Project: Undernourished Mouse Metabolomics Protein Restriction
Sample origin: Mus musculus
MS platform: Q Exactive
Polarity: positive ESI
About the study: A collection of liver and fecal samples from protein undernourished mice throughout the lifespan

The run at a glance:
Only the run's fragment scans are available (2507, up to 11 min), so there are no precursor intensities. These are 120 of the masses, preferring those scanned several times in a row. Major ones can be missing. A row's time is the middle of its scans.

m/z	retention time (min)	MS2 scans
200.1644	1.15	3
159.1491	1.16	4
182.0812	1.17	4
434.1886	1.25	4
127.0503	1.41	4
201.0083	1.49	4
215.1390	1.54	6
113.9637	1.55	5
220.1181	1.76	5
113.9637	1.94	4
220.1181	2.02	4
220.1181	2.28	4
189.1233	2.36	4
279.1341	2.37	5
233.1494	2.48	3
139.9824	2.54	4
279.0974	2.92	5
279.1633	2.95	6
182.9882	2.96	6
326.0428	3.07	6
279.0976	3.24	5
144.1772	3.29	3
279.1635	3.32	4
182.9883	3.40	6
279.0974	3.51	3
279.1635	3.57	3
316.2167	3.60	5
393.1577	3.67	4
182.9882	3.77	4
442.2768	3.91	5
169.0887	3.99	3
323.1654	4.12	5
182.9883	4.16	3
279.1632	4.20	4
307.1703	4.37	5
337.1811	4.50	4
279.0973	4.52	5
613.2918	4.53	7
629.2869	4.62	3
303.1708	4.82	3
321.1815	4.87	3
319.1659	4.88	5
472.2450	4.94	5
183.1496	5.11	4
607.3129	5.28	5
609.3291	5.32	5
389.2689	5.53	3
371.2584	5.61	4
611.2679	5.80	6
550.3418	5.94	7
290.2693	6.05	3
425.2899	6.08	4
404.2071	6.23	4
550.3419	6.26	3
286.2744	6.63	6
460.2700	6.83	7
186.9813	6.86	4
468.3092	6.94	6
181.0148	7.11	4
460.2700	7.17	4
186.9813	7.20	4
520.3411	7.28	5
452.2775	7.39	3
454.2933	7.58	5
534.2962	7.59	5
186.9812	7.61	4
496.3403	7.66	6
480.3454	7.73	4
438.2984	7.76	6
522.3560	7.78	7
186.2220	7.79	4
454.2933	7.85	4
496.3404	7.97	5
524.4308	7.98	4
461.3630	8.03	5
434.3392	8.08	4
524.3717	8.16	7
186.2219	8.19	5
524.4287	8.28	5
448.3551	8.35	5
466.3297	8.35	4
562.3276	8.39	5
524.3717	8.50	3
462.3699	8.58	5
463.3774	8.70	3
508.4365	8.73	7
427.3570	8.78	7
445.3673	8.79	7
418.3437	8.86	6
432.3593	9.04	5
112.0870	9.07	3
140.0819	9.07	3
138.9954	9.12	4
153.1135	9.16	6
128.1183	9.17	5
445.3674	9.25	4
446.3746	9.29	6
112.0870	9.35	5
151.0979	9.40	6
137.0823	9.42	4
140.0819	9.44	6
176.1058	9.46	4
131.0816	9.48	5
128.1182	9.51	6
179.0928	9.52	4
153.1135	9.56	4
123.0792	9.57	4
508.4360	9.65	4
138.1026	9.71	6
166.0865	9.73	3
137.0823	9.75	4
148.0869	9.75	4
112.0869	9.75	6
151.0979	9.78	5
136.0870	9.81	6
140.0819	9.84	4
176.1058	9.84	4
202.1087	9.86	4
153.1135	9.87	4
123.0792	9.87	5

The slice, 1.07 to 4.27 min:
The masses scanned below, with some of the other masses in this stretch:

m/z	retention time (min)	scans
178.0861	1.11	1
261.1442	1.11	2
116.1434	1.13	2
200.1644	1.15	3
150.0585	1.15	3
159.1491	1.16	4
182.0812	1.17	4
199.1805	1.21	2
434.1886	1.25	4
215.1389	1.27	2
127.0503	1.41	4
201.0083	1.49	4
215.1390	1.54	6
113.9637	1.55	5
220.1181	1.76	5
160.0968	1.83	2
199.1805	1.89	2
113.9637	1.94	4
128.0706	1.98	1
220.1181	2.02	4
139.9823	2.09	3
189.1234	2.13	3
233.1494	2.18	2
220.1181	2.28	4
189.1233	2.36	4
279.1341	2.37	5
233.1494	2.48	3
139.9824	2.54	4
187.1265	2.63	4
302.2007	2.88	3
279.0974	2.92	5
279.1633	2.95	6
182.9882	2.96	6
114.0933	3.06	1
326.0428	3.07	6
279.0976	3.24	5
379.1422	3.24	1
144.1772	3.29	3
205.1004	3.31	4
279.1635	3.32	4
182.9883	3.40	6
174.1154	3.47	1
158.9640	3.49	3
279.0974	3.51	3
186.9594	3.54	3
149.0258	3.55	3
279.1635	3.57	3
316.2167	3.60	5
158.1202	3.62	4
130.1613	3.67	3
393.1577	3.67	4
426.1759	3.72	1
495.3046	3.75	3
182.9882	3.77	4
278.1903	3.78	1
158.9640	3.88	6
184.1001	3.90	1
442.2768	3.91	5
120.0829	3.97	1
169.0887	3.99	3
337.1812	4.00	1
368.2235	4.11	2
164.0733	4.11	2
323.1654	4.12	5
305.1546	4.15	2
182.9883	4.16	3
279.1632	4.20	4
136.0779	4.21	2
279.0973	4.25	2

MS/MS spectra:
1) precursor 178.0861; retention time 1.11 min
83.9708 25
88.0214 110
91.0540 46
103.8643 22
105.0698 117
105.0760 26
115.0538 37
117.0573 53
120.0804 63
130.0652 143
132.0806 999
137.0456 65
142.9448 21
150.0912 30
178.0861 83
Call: Composition C10H12NO2+; not identified further. (p = 1.00).
Peaks: m/z 178.0861 precursor; m/z 132.0806 C9H10N+; m/z 130.0652 C9H8N+; m/z 120.0804 C8H10N+; m/z 105.0698 C8H9+; m/z 91.0540 C7H7+
Structure candidates for C10H11NO2 [M+H]+, most likely first: 1,2,3,4-Tetrahydroisoquinoline-3-carboxylic acid, O=C(O)C1Cc2ccccc2CN1, p=19%; not listed, p=81%

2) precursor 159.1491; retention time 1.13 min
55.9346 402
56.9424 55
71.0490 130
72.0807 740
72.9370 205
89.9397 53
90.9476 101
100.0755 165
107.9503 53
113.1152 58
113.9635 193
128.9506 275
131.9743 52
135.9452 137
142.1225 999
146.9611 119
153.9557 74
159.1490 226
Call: Likely formula C8H18N2O ([M+H]+, ion C8H19N2O+). (p = 0.99).
Peaks: m/z 159.1490 precursor; m/z 142.1225 C8H16NO+; m/z 100.0755 C5H10NO+; m/z 72.0807 C4H10N+; m/z 71.0490 C4H7O+

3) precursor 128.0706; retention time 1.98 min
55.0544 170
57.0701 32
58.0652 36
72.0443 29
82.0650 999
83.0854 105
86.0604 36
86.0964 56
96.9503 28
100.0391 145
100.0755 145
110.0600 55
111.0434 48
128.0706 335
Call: Composition C6H10NO2+; not identified further. (p = 1.00). Likely class: Carboxylic acids and derivatives.
Peaks: m/z 128.0706 precursor; m/z 111.0434 C6H7O2+; m/z 110.0600 C6H8NO+; m/z 100.0755 C5H10NO+; m/z 100.0391 C4H6NO2+; m/z 82.0650 C5H8N+; m/z 55.0544 C4H7+

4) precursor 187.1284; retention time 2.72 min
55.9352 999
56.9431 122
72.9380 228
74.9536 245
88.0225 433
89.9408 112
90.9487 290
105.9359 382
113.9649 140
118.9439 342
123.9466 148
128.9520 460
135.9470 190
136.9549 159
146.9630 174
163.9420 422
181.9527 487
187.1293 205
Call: Likely inorganic or metal-containing ion. (p = 0.80)

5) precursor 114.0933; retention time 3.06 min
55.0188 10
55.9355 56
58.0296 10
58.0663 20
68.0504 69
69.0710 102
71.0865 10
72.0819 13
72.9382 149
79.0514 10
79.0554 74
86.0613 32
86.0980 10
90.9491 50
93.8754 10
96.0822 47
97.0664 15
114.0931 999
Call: Losses from the precursor: H2O to 96.0822, H2O + NH3 to 79.0554, CH3NO to 69.0710, C2H6O to 68.0504.

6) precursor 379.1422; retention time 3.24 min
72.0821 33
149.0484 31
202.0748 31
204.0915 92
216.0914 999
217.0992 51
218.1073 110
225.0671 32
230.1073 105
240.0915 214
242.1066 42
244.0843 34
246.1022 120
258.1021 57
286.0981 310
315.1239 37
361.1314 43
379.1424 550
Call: Candidate ion formulas, none certain: C19H24ClN2O4+ 0.22.

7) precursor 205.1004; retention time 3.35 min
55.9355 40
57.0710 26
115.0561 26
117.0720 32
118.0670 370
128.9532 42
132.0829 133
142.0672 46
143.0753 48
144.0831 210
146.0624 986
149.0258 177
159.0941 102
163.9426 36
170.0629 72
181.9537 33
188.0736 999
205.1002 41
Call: Best ion formula, uncertain: C16H13+. May be an in-source fragment. Much of the strong signal is not assigned to this ion.

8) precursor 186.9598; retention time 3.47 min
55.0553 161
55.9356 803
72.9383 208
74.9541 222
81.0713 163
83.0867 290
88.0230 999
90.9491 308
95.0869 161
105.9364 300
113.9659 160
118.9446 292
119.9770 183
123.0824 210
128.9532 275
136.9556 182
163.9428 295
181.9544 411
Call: Likely inorganic or metal-containing ion. (p = 0.80)

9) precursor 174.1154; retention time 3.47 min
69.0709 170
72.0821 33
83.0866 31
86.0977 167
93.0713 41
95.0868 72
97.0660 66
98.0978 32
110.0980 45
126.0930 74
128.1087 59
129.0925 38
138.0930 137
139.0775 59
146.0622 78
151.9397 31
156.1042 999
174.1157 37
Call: Losses from the precursor: H2O to 156.1042, 2 H2O to 138.0930.

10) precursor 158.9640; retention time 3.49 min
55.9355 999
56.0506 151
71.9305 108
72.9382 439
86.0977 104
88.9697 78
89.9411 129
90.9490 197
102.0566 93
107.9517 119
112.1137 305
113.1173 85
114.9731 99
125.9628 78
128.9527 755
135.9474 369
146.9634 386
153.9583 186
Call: Likely salt cluster ion. (p = 0.80)

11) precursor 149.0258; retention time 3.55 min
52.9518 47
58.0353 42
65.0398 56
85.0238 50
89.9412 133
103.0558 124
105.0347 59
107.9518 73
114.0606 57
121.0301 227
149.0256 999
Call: Losses from the precursor: CO to 121.0301, CO2 to 105.0347.

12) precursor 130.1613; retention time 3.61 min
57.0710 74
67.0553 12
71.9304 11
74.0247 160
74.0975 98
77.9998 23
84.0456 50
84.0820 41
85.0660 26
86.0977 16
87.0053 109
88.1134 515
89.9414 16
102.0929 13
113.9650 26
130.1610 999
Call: Losses from the precursor: C3H6 to 88.1134, C4H8 to 74.0975.

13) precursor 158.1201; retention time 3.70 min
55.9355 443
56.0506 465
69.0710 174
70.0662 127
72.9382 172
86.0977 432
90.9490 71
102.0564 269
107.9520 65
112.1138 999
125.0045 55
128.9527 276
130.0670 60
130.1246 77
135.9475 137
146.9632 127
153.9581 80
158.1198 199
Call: Losses from the precursor: CH2O2 to 112.1138, C4H8 to 102.0564.

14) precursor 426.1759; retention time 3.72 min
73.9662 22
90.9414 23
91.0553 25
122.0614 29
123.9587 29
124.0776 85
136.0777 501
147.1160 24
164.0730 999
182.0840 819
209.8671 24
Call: Best ion formula, uncertain: C20H28NO9+. A better scan would help confirm this. Much of the strong signal is not assigned to this ion.

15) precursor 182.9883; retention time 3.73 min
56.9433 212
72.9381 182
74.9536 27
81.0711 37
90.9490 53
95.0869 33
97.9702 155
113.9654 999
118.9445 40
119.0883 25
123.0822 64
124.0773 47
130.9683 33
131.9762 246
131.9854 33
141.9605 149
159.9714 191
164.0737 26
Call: Likely inorganic or metal-containing ion. (p = 0.80)

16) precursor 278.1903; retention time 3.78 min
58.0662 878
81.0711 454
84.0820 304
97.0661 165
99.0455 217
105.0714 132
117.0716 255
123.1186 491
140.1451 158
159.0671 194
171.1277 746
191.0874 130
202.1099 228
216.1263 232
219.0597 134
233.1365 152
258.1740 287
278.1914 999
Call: Composition C20H24N+; not identified further. A better scan would help confirm this. Much of the strong signal is not assigned to this ion.

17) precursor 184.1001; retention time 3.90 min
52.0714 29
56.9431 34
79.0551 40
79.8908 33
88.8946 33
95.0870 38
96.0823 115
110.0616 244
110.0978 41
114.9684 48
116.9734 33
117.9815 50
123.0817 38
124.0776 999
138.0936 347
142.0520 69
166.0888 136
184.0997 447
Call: Losses from the precursor: H2O to 166.0888, CH2O2 to 138.0936.

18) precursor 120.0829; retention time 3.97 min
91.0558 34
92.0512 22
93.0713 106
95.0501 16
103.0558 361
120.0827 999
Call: Losses from the precursor: NH3 to 103.0558, HCN to 93.0713.

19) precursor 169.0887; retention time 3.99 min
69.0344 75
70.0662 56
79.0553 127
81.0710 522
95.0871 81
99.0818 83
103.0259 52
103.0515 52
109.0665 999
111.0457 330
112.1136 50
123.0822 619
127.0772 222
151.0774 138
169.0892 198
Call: Losses from the precursor: H2O to 151.0774, C2H2O to 127.0772, CH2O2 to 123.0822, C2H4O2 to 109.0665.

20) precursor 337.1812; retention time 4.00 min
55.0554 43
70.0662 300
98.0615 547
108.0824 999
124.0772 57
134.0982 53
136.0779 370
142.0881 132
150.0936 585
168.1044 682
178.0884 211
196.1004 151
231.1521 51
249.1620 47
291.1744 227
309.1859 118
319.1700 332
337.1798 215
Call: Losses from the precursor: H2O to 319.1700, CO to 309.1859, CH2O2 to 291.1744.

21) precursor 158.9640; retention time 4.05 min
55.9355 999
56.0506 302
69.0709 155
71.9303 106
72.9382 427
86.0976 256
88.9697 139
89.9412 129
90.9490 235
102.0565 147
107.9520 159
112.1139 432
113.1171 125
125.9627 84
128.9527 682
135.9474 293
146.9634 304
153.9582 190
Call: Likely salt cluster ion. (p = 0.80)

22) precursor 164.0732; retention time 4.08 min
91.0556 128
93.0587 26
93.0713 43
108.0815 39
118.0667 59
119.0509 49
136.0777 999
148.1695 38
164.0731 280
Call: Best ion formula, uncertain: C6H14NO2S+. Another ion of the same compound would help confirm this.

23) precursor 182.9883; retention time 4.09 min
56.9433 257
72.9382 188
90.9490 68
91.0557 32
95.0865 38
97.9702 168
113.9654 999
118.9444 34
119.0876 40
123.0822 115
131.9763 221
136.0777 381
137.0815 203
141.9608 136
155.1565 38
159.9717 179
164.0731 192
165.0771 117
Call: Likely inorganic or metal-containing ion. (p = 0.80)

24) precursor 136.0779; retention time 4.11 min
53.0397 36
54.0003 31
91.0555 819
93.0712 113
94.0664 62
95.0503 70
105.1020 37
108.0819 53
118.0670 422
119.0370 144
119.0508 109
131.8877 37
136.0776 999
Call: Losses from the precursor: NH3 to 119.0508, H2O to 118.0670, HNCO to 93.0712, CH3NO to 91.0555.

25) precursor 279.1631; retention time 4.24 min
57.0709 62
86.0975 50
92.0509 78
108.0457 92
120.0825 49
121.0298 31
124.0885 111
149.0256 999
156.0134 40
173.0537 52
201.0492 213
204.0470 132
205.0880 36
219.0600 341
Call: Best ion formula, uncertain: C12H24NO6+. The selected precursor is its M+1 isotope peak.

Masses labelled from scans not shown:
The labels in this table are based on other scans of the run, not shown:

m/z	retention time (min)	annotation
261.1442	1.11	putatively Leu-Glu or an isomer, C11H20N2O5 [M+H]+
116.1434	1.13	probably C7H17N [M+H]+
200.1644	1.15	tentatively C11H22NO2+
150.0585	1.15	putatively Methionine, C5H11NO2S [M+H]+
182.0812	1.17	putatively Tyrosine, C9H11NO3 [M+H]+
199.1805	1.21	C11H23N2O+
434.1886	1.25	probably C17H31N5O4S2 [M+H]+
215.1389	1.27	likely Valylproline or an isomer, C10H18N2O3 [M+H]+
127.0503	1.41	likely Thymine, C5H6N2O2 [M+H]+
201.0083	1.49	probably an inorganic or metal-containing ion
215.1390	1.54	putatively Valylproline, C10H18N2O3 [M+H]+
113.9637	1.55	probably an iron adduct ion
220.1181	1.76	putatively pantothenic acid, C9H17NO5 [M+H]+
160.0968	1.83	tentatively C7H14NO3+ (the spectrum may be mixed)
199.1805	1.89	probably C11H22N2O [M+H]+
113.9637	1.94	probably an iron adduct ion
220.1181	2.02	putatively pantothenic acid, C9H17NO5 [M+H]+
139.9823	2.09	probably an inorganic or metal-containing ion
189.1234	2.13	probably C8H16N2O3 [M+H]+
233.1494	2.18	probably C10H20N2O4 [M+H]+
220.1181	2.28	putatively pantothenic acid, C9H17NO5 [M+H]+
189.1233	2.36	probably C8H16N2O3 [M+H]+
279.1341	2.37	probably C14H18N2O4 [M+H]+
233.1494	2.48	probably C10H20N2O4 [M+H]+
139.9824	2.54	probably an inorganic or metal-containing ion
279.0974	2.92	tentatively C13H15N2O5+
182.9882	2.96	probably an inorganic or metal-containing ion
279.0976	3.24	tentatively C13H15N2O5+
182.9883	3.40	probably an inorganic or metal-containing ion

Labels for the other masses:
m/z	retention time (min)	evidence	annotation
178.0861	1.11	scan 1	C10H12NO2+
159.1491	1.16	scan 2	probably C8H18N2O [M+H]+
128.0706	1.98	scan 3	C6H10NO2+
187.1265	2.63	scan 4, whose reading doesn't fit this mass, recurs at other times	not assigned (perhaps background, or a peak's tail)
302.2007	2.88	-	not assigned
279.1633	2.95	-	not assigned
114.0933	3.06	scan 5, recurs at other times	not assigned (perhaps background, or a peak's tail)
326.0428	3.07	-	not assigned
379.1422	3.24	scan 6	not assigned
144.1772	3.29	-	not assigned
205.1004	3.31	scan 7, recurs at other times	tentatively C16H13+ (the spectrum may be mixed) (perhaps background, or a peak's tail)
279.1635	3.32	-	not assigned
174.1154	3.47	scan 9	not assigned
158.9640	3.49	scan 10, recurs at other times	probably a salt cluster ion (perhaps background, or a peak's tail)
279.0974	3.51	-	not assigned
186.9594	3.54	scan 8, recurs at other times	probably an inorganic or metal-containing ion (perhaps background, or a peak's tail)
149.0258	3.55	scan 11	not assigned
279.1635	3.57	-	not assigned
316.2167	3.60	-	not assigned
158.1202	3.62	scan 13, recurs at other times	not assigned (perhaps background, or a peak's tail)
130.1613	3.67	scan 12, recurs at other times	not assigned (perhaps background, or a peak's tail)
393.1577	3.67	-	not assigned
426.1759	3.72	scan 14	tentatively C20H28NO9+ (the spectrum may be mixed)
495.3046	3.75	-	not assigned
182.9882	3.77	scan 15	probably an inorganic or metal-containing ion
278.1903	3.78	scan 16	probably C20H24N+ (the spectrum may be mixed)
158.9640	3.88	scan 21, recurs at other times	probably a salt cluster ion (perhaps background, or a peak's tail)
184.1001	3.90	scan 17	not assigned
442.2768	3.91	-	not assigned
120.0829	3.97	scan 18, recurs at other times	not assigned (perhaps background, or a peak's tail)
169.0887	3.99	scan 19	not assigned
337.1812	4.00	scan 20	not assigned
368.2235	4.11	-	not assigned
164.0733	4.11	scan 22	tentatively C6H14NO2S+
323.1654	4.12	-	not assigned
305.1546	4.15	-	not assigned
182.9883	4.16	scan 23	probably an inorganic or metal-containing ion
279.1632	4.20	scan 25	perhaps an isotope peak of C12H24NO6+
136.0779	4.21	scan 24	not assigned
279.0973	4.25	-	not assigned